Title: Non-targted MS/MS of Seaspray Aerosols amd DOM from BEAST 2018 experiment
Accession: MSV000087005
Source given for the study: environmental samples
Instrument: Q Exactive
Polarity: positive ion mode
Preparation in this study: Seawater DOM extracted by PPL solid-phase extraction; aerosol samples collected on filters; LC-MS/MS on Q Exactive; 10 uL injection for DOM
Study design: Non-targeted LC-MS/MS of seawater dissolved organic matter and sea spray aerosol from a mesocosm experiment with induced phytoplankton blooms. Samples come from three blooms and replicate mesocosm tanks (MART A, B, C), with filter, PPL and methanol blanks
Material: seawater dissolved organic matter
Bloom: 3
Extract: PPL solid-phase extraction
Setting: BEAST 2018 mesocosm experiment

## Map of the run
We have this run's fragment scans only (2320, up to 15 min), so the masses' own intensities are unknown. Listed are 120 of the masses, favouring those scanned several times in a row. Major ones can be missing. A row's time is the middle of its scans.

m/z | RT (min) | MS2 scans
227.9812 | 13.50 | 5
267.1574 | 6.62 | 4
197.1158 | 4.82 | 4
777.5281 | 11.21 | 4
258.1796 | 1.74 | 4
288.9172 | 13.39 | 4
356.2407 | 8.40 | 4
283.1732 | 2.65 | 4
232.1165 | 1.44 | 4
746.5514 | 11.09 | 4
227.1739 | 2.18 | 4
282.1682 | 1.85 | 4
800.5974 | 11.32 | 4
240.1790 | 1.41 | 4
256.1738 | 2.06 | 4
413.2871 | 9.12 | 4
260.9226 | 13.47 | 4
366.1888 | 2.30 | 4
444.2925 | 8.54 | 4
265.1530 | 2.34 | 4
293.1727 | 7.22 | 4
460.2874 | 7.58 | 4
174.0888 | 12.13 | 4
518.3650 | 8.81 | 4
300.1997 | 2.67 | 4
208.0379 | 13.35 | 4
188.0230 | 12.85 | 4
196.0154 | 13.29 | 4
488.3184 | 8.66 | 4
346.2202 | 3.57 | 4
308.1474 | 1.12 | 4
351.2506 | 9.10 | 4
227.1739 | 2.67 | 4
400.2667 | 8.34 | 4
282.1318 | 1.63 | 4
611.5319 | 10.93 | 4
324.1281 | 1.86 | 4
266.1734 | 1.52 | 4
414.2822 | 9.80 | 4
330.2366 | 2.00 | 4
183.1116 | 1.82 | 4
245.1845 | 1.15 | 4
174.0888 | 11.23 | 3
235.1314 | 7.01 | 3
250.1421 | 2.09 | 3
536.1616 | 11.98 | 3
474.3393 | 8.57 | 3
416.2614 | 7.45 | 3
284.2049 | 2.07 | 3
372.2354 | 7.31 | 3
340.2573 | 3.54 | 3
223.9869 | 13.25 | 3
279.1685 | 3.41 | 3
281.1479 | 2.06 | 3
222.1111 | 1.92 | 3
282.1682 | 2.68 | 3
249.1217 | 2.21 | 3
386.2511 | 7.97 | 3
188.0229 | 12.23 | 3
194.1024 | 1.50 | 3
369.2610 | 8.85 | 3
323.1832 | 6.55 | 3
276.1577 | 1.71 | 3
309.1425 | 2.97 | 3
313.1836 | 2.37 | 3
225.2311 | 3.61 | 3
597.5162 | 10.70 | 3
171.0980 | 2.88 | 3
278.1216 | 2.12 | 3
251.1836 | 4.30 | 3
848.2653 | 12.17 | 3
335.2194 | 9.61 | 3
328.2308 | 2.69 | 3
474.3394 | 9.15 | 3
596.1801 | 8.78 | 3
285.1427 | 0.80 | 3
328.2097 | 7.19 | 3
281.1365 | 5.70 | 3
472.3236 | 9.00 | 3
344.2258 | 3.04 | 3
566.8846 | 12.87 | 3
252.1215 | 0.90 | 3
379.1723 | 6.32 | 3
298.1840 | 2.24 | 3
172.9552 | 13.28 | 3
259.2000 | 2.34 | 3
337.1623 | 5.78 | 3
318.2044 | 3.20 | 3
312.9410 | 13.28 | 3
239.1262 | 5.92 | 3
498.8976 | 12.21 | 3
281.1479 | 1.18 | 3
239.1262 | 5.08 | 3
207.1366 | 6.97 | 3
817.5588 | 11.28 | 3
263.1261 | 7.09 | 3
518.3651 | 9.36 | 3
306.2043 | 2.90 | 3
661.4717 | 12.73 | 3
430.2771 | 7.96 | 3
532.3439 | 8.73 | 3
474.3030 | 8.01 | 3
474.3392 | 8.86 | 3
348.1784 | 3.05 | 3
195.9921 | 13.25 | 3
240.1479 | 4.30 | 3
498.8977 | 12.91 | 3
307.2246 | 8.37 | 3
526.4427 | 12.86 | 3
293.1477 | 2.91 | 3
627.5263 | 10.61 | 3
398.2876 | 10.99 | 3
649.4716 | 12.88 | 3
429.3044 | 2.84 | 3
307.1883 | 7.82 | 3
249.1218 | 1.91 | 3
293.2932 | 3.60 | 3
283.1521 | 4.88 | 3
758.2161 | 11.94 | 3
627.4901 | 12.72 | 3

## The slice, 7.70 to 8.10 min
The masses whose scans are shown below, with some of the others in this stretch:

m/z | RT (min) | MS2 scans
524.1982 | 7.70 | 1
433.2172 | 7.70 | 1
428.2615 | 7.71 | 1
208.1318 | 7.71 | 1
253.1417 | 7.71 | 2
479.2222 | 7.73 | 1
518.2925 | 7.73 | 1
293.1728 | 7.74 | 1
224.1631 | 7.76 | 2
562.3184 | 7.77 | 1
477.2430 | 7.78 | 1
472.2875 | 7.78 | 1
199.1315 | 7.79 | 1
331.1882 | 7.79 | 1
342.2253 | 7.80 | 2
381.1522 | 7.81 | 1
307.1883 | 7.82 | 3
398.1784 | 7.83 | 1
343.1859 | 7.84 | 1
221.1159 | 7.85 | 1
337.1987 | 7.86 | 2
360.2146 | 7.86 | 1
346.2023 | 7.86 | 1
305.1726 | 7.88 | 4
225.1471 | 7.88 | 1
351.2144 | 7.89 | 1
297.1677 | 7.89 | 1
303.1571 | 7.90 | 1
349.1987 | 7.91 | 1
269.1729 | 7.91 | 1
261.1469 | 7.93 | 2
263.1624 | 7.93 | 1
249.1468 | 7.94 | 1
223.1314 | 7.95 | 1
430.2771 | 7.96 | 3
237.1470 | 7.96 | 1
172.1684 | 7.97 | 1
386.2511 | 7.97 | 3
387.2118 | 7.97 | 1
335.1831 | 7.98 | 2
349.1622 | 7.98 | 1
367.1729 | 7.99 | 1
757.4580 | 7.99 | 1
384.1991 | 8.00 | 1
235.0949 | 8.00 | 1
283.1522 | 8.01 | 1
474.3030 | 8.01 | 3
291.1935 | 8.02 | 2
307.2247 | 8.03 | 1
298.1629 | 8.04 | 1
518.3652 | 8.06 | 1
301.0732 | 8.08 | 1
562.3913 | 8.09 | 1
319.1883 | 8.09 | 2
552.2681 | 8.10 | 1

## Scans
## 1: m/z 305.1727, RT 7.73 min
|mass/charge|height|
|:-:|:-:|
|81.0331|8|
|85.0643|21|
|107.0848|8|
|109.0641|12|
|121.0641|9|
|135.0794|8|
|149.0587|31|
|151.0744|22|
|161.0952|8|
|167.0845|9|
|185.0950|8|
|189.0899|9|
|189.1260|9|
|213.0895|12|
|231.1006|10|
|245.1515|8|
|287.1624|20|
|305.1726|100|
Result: The ion is C18H25O4+.
Peak formulas, by exact mass: m/z 305.1726 C18H25O4+ precursor; m/z 287.1624 C18H23O3+ loss of H2O; m/z 245.1515 C16H21O2+ loss of C2H4O2; m/z 231.1006 C14H15O3+ loss of C4H10O; m/z 189.1260 C13H17O+; m/z 189.0899 C12H13O2+; m/z 185.0950 C13H13O+; m/z 167.0845 C13H11+; m/z 161.0952 C11H13O+; m/z 151.0744 C9H11O2+; m/z 149.0587 C9H9O2+; m/z 135.0794 C9H11O+; m/z 121.0641 C8H9O+; m/z 109.0641 C7H9O+; m/z 107.0848 C8H11+; m/z 85.0643 C5H9O+; m/z 81.0331 C5H5O+

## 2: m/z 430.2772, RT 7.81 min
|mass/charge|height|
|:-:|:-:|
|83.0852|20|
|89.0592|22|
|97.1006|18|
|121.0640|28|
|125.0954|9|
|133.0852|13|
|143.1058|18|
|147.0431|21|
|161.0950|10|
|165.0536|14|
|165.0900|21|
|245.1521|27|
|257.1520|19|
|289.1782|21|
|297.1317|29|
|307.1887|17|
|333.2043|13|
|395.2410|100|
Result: Ion formula probably C22H40NO7+.
Peak formulas, by exact mass: m/z 395.2410 C22H35O6+ loss of H2O + NH3; m/z 333.2043 C20H29O4+; m/z 165.0900 C10H13O2+; m/z 165.0536 C9H9O3+; m/z 161.0950 C11H13O+; m/z 147.0431 C9H7O2+; m/z 143.1058 C8H15O2+; m/z 133.0852 C6H13O3+; m/z 125.0954 C8H13O+; m/z 121.0640 C8H9O+; m/z 97.1006 C7H13+; m/z 89.0592 C4H9O2+; m/z 83.0852 C6H11+

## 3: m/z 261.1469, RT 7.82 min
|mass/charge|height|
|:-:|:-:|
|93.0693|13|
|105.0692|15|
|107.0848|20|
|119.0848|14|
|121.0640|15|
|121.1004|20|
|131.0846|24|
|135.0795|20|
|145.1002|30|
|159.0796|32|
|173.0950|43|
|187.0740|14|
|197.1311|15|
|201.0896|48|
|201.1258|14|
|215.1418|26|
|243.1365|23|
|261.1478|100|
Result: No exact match. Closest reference: parthenolide, C=C1C(=O)OC2C1CCC(C)=CCCC1(C)OC21 ([M+H]+ 249.1485), shifted by +12.0000 (+C). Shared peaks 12, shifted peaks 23. Ion C16H21O3+, neutral C16H20O3. The link is tentative.
Peak formulas, by exact mass: m/z 261.1478 C16H21O3+ precursor; m/z 243.1365 C16H19O2+ loss of H2O; m/z 215.1418 C15H19O+ loss of CH2O2; m/z 201.1258 C14H17O+ loss of C2H4O2; m/z 201.0896 C13H13O2+ loss of C3H8O; m/z 197.1311 C15H17+ loss of CH2O2 + H2O; m/z 187.0740 C12H11O2+ loss of C4H10O; m/z 173.0950 C12H13O+ loss of C4H8O2; m/z 159.0796 C11H11O+; m/z 145.1002 C11H13+; m/z 135.0795 C9H11O+; m/z 131.0846 C10H11+; m/z 121.1004 C9H13+; m/z 121.0640 C8H9O+; m/z 119.0848 C9H11+; m/z 107.0848 C8H11+; m/z 105.0692 C8H9+; m/z 93.0693 C7H9+

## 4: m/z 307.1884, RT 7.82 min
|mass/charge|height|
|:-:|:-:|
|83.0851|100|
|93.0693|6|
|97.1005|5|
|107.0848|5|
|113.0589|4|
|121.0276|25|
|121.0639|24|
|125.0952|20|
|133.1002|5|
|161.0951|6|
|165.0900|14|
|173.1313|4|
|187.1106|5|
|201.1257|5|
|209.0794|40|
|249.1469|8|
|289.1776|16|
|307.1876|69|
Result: The ion is C18H27O4+.
Peak formulas, by exact mass: m/z 307.1876 C18H27O4+ precursor; m/z 289.1776 C18H25O3+ loss of H2O; m/z 249.1469 C15H21O3+ loss of C3H6O; m/z 209.0794 C11H13O4+ loss of C7H14; m/z 201.1257 C14H17O+; m/z 187.1106 C13H15O+; m/z 173.1313 C13H17+; m/z 165.0900 C10H13O2+; m/z 161.0951 C11H13O+; m/z 133.1002 C10H13+; m/z 125.0952 C8H13O+; m/z 121.0639 C8H9O+; m/z 121.0276 C7H5O2+; m/z 107.0848 C8H11+; m/z 97.1005 C7H13+; m/z 93.0693 C7H9+; m/z 83.0851 C6H11+

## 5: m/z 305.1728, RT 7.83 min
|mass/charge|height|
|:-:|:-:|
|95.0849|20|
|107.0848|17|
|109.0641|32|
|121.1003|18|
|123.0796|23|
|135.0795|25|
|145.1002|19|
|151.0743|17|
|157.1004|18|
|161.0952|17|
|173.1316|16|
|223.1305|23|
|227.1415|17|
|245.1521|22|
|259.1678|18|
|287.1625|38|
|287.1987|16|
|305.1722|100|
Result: The ion is C18H25O4+.
Peak formulas, by exact mass: m/z 305.1722 C18H25O4+ precursor; m/z 287.1625 C18H23O3+ loss of H2O; m/z 259.1678 C17H23O2+ loss of CH2O2; m/z 245.1521 C16H21O2+ loss of C2H4O2; m/z 227.1415 C16H19O+ loss of C2H6O3; m/z 223.1305 C13H19O3+ loss of C5H6O; m/z 173.1316 C13H17+; m/z 161.0952 C11H13O+; m/z 157.1004 C12H13+; m/z 151.0743 C9H11O2+; m/z 145.1002 C11H13+; m/z 135.0795 C9H11O+; m/z 123.0796 C8H11O+; m/z 121.1003 C9H13+; m/z 109.0641 C7H9O+; m/z 107.0848 C8H11+; m/z 95.0849 C7H11+

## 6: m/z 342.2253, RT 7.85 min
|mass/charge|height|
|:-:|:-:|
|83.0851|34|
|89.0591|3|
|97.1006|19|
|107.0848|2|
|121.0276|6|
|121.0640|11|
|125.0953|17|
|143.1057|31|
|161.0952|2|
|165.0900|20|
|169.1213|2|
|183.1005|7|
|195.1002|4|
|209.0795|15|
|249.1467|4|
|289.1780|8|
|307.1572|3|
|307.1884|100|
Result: Likely formula C18H28O5 ([M+NH4]+, ion C18H32NO5+).
Peak formulas, by exact mass: m/z 307.1884 C18H27O4+ loss of H2O + NH3; m/z 289.1780 C18H25O3+ loss of 2 H2O + NH3; m/z 183.1005 C10H15O3+; m/z 165.0900 C10H13O2+; m/z 143.1057 C8H15O2+; m/z 125.0953 C8H13O+; m/z 121.0640 C8H9O+; m/z 121.0276 C7H5O2+; m/z 97.1006 C7H13+; m/z 83.0851 C6H11+

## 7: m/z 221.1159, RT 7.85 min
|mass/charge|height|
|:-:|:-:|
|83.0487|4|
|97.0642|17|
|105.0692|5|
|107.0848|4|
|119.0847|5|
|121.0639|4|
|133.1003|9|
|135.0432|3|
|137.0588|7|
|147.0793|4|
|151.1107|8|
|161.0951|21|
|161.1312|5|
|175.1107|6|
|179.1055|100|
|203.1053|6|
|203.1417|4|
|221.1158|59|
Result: The ion is C13H17O3+.
Peak formulas, by exact mass: m/z 221.1158 C13H17O3+ precursor; m/z 203.1053 C13H15O2+ loss of H2O; m/z 179.1055 C11H15O2+ loss of C2H2O; m/z 175.1107 C12H15O+ loss of CH2O2; m/z 161.0951 C11H13O+ loss of C2H4O2; m/z 151.1107 C10H15O+ loss of C3H2O2; m/z 137.0588 C8H9O2+ loss of C5H8O; m/z 133.1003 C10H13+ loss of C3H4O3; m/z 119.0847 C9H11+; m/z 105.0692 C8H9+; m/z 97.0642 C6H9O+; m/z 83.0487 C5H7O+

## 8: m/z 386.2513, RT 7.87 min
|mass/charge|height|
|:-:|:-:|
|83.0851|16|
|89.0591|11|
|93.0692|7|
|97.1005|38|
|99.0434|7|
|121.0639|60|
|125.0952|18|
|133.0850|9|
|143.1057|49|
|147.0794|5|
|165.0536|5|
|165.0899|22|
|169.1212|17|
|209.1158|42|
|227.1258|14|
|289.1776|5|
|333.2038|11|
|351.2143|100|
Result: Likely formula C20H32O6 ([M+NH4]+, ion C20H36NO6+).
Peak formulas, by exact mass: m/z 351.2143 C20H31O5+ loss of H2O + NH3; m/z 333.2038 C20H29O4+ loss of 2 H2O + NH3; m/z 289.1776 C18H25O3+; m/z 227.1258 C12H19O4+; m/z 209.1158 C12H17O3+; m/z 169.1212 C10H17O2+; m/z 165.0899 C10H13O2+; m/z 165.0536 C9H9O3+; m/z 147.0794 C10H11O+; m/z 143.1057 C8H15O2+; m/z 133.0850 C6H13O3+; m/z 125.0952 C8H13O+; m/z 121.0639 C8H9O+; m/z 99.0434 C5H7O2+; m/z 97.1005 C7H13+; m/z 93.0692 C7H9+; m/z 89.0591 C4H9O2+; m/z 83.0851 C6H11+

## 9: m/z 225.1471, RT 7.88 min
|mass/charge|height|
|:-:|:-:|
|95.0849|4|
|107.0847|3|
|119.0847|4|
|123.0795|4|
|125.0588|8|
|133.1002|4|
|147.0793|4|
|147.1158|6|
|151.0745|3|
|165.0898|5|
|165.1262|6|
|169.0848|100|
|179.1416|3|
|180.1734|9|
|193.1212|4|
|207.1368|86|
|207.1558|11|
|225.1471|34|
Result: Likely formula C13H20O3 ([M+H]+, ion C13H21O3+).
Peak formulas, by exact mass: m/z 225.1471 C13H21O3+ precursor; m/z 207.1368 C13H19O2+ loss of H2O; m/z 169.0848 C9H13O3+ loss of C4H8; m/z 165.1262 C11H17O+ loss of C2H4O2; m/z 165.0898 C10H13O2+ loss of C3H8O; m/z 147.1158 C11H15+ loss of C2H6O3; m/z 133.1002 C10H13+ loss of C3H8O3; m/z 125.0588 C7H9O2+; m/z 95.0849 C7H11+

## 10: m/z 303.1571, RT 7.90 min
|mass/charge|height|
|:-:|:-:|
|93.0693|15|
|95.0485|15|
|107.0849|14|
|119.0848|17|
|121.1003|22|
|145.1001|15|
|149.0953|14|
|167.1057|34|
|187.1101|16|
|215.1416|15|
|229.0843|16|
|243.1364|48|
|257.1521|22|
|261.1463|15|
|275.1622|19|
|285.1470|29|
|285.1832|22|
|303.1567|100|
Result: The ion is C18H23O4+.
Peak formulas, by exact mass: m/z 303.1567 C18H23O4+ precursor; m/z 285.1470 C18H21O3+ loss of H2O; m/z 275.1622 C17H23O3+ loss of CO; m/z 261.1463 C16H21O3+ loss of C2H2O; m/z 257.1521 C17H21O2+ loss of CH2O2; m/z 243.1364 C16H19O2+ loss of C2H4O2; m/z 229.0843 C14H13O3+ loss of C4H10O; m/z 215.1416 C15H19O+ loss of C3H4O3; m/z 187.1101 C13H15O+; m/z 167.1057 C10H15O2+; m/z 149.0953 C10H13O+; m/z 145.1001 C11H13+; m/z 121.1003 C9H13+; m/z 119.0848 C9H11+; m/z 107.0849 C8H11+; m/z 95.0485 C6H7O+; m/z 93.0693 C7H9+

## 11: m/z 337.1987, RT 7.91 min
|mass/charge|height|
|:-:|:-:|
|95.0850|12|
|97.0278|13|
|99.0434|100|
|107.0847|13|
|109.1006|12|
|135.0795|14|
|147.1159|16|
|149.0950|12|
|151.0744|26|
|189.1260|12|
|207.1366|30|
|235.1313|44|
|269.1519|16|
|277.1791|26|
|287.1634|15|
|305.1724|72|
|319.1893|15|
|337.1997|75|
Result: The ion is C19H29O5+.
Peak formulas, by exact mass: m/z 337.1997 C19H29O5+ precursor; m/z 305.1724 C18H25O4+ loss of CH4O; m/z 269.1519 C18H21O2+; m/z 235.1313 C14H19O3+; m/z 207.1366 C13H19O2+; m/z 189.1260 C13H17O+; m/z 151.0744 C9H11O2+; m/z 149.0950 C10H13O+; m/z 147.1159 C11H15+; m/z 135.0795 C9H11O+; m/z 109.1006 C8H13+; m/z 107.0847 C8H11+; m/z 99.0434 C5H7O2+; m/z 97.0278 C5H5O2+; m/z 95.0850 C7H11+

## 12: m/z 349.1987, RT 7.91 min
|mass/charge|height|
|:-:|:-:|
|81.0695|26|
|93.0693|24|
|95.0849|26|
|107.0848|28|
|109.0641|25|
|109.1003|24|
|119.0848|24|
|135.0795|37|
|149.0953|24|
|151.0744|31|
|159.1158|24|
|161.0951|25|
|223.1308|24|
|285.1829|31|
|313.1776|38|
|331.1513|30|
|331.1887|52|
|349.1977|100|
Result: Likely formula C20H28O5 ([M+H]+, ion C20H29O5+).
Peak formulas, by exact mass: m/z 349.1977 C20H29O5+ precursor; m/z 331.1887 C20H27O4+ loss of H2O; m/z 313.1776 C20H25O3+ loss of 2 H2O; m/z 285.1829 C19H25O2+ loss of CH2O2 + H2O; m/z 223.1308 C13H19O3+; m/z 161.0951 C11H13O+; m/z 159.1158 C12H15+; m/z 151.0744 C9H11O2+; m/z 149.0953 C10H13O+; m/z 135.0795 C9H11O+; m/z 119.0848 C9H11+; m/z 109.1003 C8H13+; m/z 109.0641 C7H9O+; m/z 107.0848 C8H11+; m/z 95.0849 C7H11+; m/z 93.0693 C7H9+; m/z 81.0695 C6H9+

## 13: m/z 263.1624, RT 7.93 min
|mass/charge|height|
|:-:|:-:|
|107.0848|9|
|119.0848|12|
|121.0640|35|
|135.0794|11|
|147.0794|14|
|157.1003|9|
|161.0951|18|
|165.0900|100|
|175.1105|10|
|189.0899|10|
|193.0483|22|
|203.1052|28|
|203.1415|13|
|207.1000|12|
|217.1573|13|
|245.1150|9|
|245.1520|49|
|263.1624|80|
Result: The ion is C16H23O3+.
Peak formulas, by exact mass: m/z 263.1624 C16H23O3+ precursor; m/z 245.1520 C16H21O2+ loss of H2O; m/z 217.1573 C15H21O+ loss of CH2O2; m/z 207.1000 C12H15O3+ loss of C4H8; m/z 203.1415 C14H19O+ loss of C2H4O2; m/z 203.1052 C13H15O2+ loss of C3H8O; m/z 189.0899 C12H13O2+ loss of C4H10O; m/z 175.1105 C12H15O+ loss of C4H8O2; m/z 165.0900 C10H13O2+ loss of C6H10O; m/z 161.0951 C11H13O+; m/z 157.1003 C12H13+; m/z 147.0794 C10H11O+; m/z 135.0794 C9H11O+; m/z 121.0640 C8H9O+; m/z 119.0848 C9H11+; m/z 107.0848 C8H11+

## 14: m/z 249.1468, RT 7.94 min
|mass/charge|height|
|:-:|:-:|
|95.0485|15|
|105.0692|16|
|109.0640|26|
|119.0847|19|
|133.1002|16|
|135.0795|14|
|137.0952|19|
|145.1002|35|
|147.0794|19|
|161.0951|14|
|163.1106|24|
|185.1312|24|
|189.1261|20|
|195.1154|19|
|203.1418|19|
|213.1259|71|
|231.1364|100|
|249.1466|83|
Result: The ion is C15H21O3+.
Peak formulas, by exact mass: m/z 249.1466 C15H21O3+ precursor; m/z 231.1364 C15H19O2+ loss of H2O; m/z 213.1259 C15H17O+ loss of 2 H2O; m/z 203.1418 C14H19O+ loss of CH2O2; m/z 195.1154 C15H15+ loss of 3 H2O; m/z 189.1261 C13H17O+ loss of C2H4O2; m/z 185.1312 C14H17+ loss of CH2O2 + H2O; m/z 163.1106 C11H15O+ loss of C4H6O2; m/z 161.0951 C11H13O+ loss of C4H8O2; m/z 147.0794 C10H11O+; m/z 145.1002 C11H13+; m/z 137.0952 C9H13O+; m/z 135.0795 C9H11O+; m/z 133.1002 C10H13+; m/z 119.0847 C9H11+; m/z 109.0640 C7H9O+; m/z 105.0692 C8H9+; m/z 95.0485 C6H7O+

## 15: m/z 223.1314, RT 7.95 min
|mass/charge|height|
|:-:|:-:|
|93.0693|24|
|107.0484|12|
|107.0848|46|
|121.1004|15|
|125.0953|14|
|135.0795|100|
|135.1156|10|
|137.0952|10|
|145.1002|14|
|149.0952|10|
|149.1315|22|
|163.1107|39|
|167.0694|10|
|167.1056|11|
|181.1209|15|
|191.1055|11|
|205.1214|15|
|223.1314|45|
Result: Level 3: related to the [M+H]+ ion of Eremofortin B, CC(C)=C1CC2(C)C(=CC1=O)C1OC1C(O)C2C, with -C2H2 (-26.0157 Da). 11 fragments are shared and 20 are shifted. Formula C13H18O3, [M+H]+. The link is tentative.
Peak formulas, by exact mass: m/z 223.1314 C13H19O3+ precursor; m/z 205.1214 C13H17O2+ loss of H2O; m/z 191.1055 C12H15O2+ loss of CH4O; m/z 167.0694 C9H11O3+ loss of C4H8; m/z 163.1107 C11H15O+ loss of C2H4O2; m/z 149.1315 C11H17+ loss of C2H2O3; m/z 149.0952 C10H13O+ loss of C3H6O2; m/z 145.1002 C11H13+ loss of C2H6O3; m/z 137.0952 C9H13O+ loss of C4H6O2; m/z 135.1156 C10H15+ loss of C3H4O3; m/z 135.0795 C9H11O+ loss of C4H8O2; m/z 125.0953 C8H13O+ loss of C5H6O2; m/z 121.1004 C9H13+; m/z 107.0848 C8H11+; m/z 93.0693 C7H9+

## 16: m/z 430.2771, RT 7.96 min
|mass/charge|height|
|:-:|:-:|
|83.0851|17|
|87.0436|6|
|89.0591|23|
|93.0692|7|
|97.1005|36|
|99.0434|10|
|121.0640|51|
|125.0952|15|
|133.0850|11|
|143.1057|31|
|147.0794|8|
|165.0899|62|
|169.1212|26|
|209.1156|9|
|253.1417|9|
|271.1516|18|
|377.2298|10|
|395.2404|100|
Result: Likely formula C22H36O7 ([M+NH4]+, ion C22H40NO7+).
Peak formulas, by exact mass: m/z 395.2404 C22H35O6+ loss of H2O + NH3; m/z 377.2298 C22H33O5+ loss of 2 H2O + NH3; m/z 271.1516 C14H23O5+; m/z 253.1417 C14H21O4+; m/z 209.1156 C12H17O3+; m/z 169.1212 C10H17O2+; m/z 165.0899 C10H13O2+; m/z 147.0794 C10H11O+; m/z 143.1057 C8H15O2+; m/z 133.0850 C6H13O3+; m/z 125.0952 C8H13O+; m/z 121.0640 C8H9O+; m/z 99.0434 C5H7O2+; m/z 97.1005 C7H13+; m/z 93.0692 C7H9+; m/z 89.0591 C4H9O2+; m/z 87.0436 C4H7O2+; m/z 83.0851 C6H11+

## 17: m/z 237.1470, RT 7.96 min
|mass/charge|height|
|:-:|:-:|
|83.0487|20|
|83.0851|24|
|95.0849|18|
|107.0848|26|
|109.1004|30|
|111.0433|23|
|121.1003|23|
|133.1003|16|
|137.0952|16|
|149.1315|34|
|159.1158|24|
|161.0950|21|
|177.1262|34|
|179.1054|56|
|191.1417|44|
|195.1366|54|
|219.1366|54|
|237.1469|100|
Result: Likely formula C14H20O3 ([M+H]+, ion C14H21O3+).
Peak formulas, by exact mass: m/z 237.1469 C14H21O3+ precursor; m/z 219.1366 C14H19O2+ loss of H2O; m/z 195.1366 C12H19O2+ loss of C2H2O; m/z 191.1417 C13H19O+ loss of CH2O2; m/z 179.1054 C11H15O2+ loss of C3H6O; m/z 177.1262 C12H17O+ loss of C2H4O2; m/z 161.0950 C11H13O+ loss of C3H8O2; m/z 159.1158 C12H15+ loss of C2H6O3; m/z 149.1315 C11H17+ loss of C3H4O3; m/z 137.0952 C9H13O+; m/z 133.1003 C10H13+; m/z 121.1003 C9H13+; m/z 111.0433 C6H7O2+; m/z 109.1004 C8H13+; m/z 107.0848 C8H11+; m/z 95.0849 C7H11+; m/z 83.0851 C6H11+; m/z 83.0487 C5H7O+

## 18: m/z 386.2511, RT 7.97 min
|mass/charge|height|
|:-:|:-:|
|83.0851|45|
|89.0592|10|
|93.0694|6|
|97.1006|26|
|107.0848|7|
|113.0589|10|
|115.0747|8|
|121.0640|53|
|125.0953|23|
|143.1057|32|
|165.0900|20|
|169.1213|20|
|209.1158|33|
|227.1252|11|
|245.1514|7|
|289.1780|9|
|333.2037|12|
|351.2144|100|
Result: Likely formula C20H32O6 ([M+NH4]+, ion C20H36NO6+).
Peak formulas, by exact mass: m/z 351.2144 C20H31O5+ loss of H2O + NH3; m/z 333.2037 C20H29O4+ loss of 2 H2O + NH3; m/z 289.1780 C18H25O3+; m/z 209.1158 C12H17O3+; m/z 169.1213 C10H17O2+; m/z 165.0900 C10H13O2+; m/z 143.1057 C8H15O2+; m/z 125.0953 C8H13O+; m/z 121.0640 C8H9O+; m/z 115.0747 C6H11O2+; m/z 113.0589 C6H9O2+; m/z 107.0848 C8H11+; m/z 97.1006 C7H13+; m/z 93.0694 C7H9+; m/z 89.0592 C4H9O2+; m/z 83.0851 C6H11+

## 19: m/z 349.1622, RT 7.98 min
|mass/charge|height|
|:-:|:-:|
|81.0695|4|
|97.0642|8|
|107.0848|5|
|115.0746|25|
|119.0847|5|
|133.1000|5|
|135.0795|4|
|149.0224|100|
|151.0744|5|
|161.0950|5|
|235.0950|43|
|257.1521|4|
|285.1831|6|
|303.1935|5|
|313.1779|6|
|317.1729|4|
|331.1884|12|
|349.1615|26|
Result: The ion is C19H25O6+.
Peak formulas, by exact mass: m/z 349.1615 C19H25O6+ precursor; m/z 257.1521 C17H21O2+ loss of C2H4O4; m/z 235.0950 C13H15O4+; m/z 161.0950 C11H13O+; m/z 151.0744 C9H11O2+; m/z 149.0224 C8H5O3+; m/z 135.0795 C9H11O+; m/z 133.1000 C10H13+; m/z 119.0847 C9H11+; m/z 115.0746 C6H11O2+; m/z 107.0848 C8H11+; m/z 97.0642 C6H9O+; m/z 81.0695 C6H9+

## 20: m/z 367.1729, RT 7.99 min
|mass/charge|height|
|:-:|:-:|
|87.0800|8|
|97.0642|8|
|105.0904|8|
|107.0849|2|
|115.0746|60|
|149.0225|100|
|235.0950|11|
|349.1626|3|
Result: Likely formula C19H26O7 ([M+H]+, ion C19H27O7+).
Peak formulas, by exact mass: m/z 235.0950 C13H15O4+; m/z 149.0225 C8H5O3+; m/z 115.0746 C6H11O2+; m/z 105.0904 C5H13O2+; m/z 97.0642 C6H9O+; m/z 87.0800 C5H11O+

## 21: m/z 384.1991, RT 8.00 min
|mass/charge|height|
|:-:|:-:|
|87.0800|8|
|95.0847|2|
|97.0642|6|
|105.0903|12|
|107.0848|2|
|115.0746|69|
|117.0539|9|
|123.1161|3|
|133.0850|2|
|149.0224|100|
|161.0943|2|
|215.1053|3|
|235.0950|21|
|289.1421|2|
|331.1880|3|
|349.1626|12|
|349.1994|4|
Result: Elutes with scan 20, and together they fit one molecule, C19H26O7, as [M+H]+ there and [M+NH4]+ here. So this ion is probably C19H30NO7+.
Peak formulas, by exact mass: m/z 349.1626 C19H25O6+ loss of H2O + NH3; m/z 235.0950 C13H15O4+; m/z 149.0224 C8H5O3+; m/z 117.0539 C5H9O3+; m/z 115.0746 C6H11O2+; m/z 105.0903 C5H13O2+; m/z 97.0642 C6H9O+; m/z 87.0800 C5H11O+

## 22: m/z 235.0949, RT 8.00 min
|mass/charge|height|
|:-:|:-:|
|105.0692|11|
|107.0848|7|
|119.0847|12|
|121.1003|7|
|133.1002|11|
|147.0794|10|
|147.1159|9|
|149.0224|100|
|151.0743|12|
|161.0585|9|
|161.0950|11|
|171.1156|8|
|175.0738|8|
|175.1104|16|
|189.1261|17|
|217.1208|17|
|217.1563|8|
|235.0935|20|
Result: The ion is C13H15O4+.
Peak formulas, by exact mass: m/z 235.0935 C13H15O4+ precursor; m/z 175.0738 C11H11O2+ loss of C2H4O2; m/z 161.0950 C11H13O+ loss of C2H2O3; m/z 161.0585 C10H9O2+ loss of C3H6O2; m/z 151.0743 C9H11O2+ loss of C4H4O2; m/z 149.0224 C8H5O3+ loss of C5H10O; m/z 147.1159 C11H15+ loss of C2O4; m/z 147.0794 C10H11O+ loss of C3H4O3; m/z 133.1002 C10H13+; m/z 121.1003 C9H13+; m/z 119.0847 C9H11+; m/z 107.0848 C8H11+; m/z 105.0692 C8H9+

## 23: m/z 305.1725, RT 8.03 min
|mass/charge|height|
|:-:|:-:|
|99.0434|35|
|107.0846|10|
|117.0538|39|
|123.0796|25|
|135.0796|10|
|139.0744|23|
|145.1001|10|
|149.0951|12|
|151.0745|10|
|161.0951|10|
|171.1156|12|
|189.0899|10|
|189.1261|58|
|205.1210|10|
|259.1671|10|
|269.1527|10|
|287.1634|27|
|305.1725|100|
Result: The ion is C18H25O4+.
Peak formulas, by exact mass: m/z 305.1725 C18H25O4+ precursor; m/z 269.1527 C18H21O2+ loss of 2 H2O; m/z 259.1671 C17H23O2+ loss of CH2O2; m/z 205.1210 C13H17O2+; m/z 189.1261 C13H17O+; m/z 189.0899 C12H13O2+; m/z 171.1156 C13H15+; m/z 161.0951 C11H13O+; m/z 151.0745 C9H11O2+; m/z 149.0951 C10H13O+; m/z 145.1001 C11H13+; m/z 139.0744 C8H11O2+; m/z 135.0796 C9H11O+; m/z 123.0796 C8H11O+; m/z 117.0538 C5H9O3+; m/z 107.0846 C8H11+; m/z 99.0434 C5H7O2+

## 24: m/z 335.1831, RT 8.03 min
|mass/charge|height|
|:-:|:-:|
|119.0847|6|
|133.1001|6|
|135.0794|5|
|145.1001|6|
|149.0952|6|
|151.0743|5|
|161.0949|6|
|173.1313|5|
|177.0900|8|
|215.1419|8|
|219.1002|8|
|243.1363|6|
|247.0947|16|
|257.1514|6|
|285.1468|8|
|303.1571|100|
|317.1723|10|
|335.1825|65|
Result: The ion is C19H27O5+.
Peak formulas, by exact mass: m/z 335.1825 C19H27O5+ precursor; m/z 317.1723 C19H25O4+ loss of H2O; m/z 303.1571 C18H23O4+ loss of CH4O; m/z 285.1468 C18H21O3+; m/z 257.1514 C17H21O2+ loss of C2H6O3; m/z 247.0947 C14H15O4+ loss of C5H12O; m/z 243.1363 C16H19O2+ loss of C3H8O3; m/z 219.1002 C13H15O3+; m/z 215.1419 C15H19O+; m/z 177.0900 C11H13O2+; m/z 173.1313 C13H17+; m/z 161.0949 C11H13O+; m/z 151.0743 C9H11O2+; m/z 149.0952 C10H13O+; m/z 145.1001 C11H13+; m/z 135.0794 C9H11O+; m/z 133.1001 C10H13+; m/z 119.0847 C9H11+

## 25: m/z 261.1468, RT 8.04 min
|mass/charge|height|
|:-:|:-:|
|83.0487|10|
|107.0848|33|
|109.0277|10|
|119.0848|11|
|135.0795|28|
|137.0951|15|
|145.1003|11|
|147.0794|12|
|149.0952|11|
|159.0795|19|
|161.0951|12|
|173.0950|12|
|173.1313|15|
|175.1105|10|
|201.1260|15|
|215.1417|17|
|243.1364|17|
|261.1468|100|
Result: The ion is C16H21O3+.
Peak formulas, by exact mass: m/z 261.1468 C16H21O3+ precursor; m/z 243.1364 C16H19O2+ loss of H2O; m/z 215.1417 C15H19O+ loss of CH2O2; m/z 201.1260 C14H17O+ loss of C2H4O2; m/z 175.1105 C12H15O+ loss of C4H6O2; m/z 173.1313 C13H17+ loss of C3H4O3; m/z 173.0950 C12H13O+ loss of C4H8O2; m/z 161.0951 C11H13O+; m/z 159.0795 C11H11O+; m/z 149.0952 C10H13O+; m/z 147.0794 C10H11O+; m/z 145.1003 C11H13+; m/z 137.0951 C9H13O+; m/z 135.0795 C9H11O+; m/z 119.0848 C9H11+; m/z 109.0277 C6H5O2+; m/z 107.0848 C8H11+; m/z 83.0487 C5H7O+

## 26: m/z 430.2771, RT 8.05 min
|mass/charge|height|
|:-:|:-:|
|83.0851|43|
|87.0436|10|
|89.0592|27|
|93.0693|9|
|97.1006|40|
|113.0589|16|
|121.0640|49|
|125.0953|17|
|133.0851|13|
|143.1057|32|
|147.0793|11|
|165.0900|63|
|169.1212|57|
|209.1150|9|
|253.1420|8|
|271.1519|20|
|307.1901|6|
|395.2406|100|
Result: Likely formula C22H36O7 ([M+NH4]+, ion C22H40NO7+).
Peak formulas, by exact mass: m/z 395.2406 C22H35O6+ loss of H2O + NH3; m/z 271.1519 C14H23O5+; m/z 253.1420 C14H21O4+; m/z 209.1150 C12H17O3+; m/z 169.1212 C10H17O2+; m/z 165.0900 C10H13O2+; m/z 147.0793 C10H11O+; m/z 143.1057 C8H15O2+; m/z 133.0851 C6H13O3+; m/z 125.0953 C8H13O+; m/z 121.0640 C8H9O+; m/z 113.0589 C6H9O2+; m/z 97.1006 C7H13+; m/z 93.0693 C7H9+; m/z 89.0592 C4H9O2+; m/z 87.0436 C4H7O2+; m/z 83.0851 C6H11+

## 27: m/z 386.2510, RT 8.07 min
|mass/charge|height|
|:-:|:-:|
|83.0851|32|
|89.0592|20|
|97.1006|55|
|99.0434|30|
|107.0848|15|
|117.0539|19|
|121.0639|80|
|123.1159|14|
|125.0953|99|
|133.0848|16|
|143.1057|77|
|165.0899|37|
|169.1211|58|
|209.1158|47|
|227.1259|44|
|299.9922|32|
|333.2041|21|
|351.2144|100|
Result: Likely formula C20H32O6 ([M+NH4]+, ion C20H36NO6+).
Peak formulas, by exact mass: m/z 351.2144 C20H31O5+ loss of H2O + NH3; m/z 333.2041 C20H29O4+ loss of 2 H2O + NH3; m/z 227.1259 C12H19O4+; m/z 209.1158 C12H17O3+; m/z 169.1211 C10H17O2+; m/z 165.0899 C10H13O2+; m/z 143.1057 C8H15O2+; m/z 133.0848 C6H13O3+; m/z 125.0953 C8H13O+; m/z 123.1159 C9H15+; m/z 121.0639 C8H9O+; m/z 117.0539 C5H9O3+; m/z 107.0848 C8H11+; m/z 99.0434 C5H7O2+; m/z 97.1006 C7H13+; m/z 89.0592 C4H9O2+; m/z 83.0851 C6H11+

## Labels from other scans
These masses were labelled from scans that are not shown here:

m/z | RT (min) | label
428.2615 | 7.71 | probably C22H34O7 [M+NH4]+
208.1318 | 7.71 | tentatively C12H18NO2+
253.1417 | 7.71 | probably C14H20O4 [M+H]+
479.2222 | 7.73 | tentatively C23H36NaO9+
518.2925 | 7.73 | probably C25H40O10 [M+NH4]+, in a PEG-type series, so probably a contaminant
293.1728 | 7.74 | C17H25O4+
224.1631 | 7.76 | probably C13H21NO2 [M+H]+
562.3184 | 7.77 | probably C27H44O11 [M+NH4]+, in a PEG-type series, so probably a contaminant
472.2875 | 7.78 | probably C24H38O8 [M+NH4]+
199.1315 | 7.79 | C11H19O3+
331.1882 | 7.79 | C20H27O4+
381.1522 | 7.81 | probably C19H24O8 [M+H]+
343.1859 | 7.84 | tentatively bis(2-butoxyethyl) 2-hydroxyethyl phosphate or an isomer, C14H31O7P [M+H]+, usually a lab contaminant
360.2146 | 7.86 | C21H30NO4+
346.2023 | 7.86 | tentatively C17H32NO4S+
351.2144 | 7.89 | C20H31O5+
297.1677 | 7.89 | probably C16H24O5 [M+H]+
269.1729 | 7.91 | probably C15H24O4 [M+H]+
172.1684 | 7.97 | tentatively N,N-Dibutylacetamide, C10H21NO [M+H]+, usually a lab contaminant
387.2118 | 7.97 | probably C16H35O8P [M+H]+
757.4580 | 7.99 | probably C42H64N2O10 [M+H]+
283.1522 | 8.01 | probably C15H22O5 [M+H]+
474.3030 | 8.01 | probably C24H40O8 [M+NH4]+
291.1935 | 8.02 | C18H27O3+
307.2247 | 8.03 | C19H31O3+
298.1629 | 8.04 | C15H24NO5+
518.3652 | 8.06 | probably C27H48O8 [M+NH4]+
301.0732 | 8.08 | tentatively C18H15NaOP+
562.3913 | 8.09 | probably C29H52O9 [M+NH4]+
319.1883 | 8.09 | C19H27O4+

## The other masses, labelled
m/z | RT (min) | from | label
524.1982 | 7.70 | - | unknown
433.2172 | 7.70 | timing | probably [M+Na]+ of the molecule that gives 428.2615 (C22H34O7)
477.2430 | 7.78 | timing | probably [M+Na]+ of the molecule that gives 472.2875 (C24H38O8)
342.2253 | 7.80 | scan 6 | probably C18H28O5 [M+NH4]+
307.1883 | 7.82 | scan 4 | C18H27O4+
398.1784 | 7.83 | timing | probably [M+NH4]+ of the molecule that gives 381.1522 (C19H24O8)
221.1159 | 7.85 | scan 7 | C13H17O3+
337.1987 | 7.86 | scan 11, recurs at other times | C19H29O5+ (perhaps background, or a peak's tail)
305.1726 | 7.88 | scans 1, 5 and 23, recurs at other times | C18H25O4+ (perhaps background, or a peak's tail)
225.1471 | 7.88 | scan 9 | probably C13H20O3 [M+H]+
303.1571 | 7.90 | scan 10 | C18H23O4+
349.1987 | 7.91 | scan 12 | probably C20H28O5 [M+H]+
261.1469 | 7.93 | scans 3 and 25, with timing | probably [M+H-2H2O]+ of the molecule that gives 297.1677 (C16H24O5)
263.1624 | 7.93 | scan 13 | C16H23O3+
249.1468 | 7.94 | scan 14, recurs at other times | C15H21O3+ (perhaps background, or a peak's tail)
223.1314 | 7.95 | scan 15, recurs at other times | probably C13H18O3 [M+H]+ (perhaps background, or a peak's tail)
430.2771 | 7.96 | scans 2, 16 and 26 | probably C22H36O7 [M+NH4]+
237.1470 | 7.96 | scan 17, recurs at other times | probably C14H20O3 [M+H]+ (perhaps background, or a peak's tail)
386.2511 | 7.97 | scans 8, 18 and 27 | probably C20H32O6 [M+NH4]+
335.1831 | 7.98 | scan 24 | C19H27O5+
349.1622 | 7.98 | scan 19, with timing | probably [M+H-H2O]+ of the molecule that gives 367.1729 (C19H26O7)
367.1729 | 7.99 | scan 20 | probably C19H26O7 [M+H]+
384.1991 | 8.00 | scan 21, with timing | probably [M+NH4]+ of the molecule that gives 367.1729 (C19H26O7)
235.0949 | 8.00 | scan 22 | C13H15O4+
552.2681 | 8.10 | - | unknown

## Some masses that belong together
- At 7.71 min, 2 masses probably come from one molecule, C22H34O7: 428.2615 [M+NH4]+ and 433.2172 [M+Na]+.
- At 7.78 min, 2 masses probably come from one molecule, C24H38O8: 472.2875 [M+NH4]+ and 477.2430 [M+Na]+.
- At 7.81 min, 2 masses probably come from one molecule, C19H24O8: 381.1522 [M+H]+ and 398.1784 [M+NH4]+.
- At 7.89 min, 2 masses probably come from one molecule, C16H24O5: 297.1677 [M+H]+ and 261.1469 [M+H-2H2O]+.
- At 7.99 min, 3 masses probably come from one molecule, C19H26O7: 367.1729 [M+H]+, 384.1991 [M+NH4]+ and 349.1622 [M+H-H2O]+.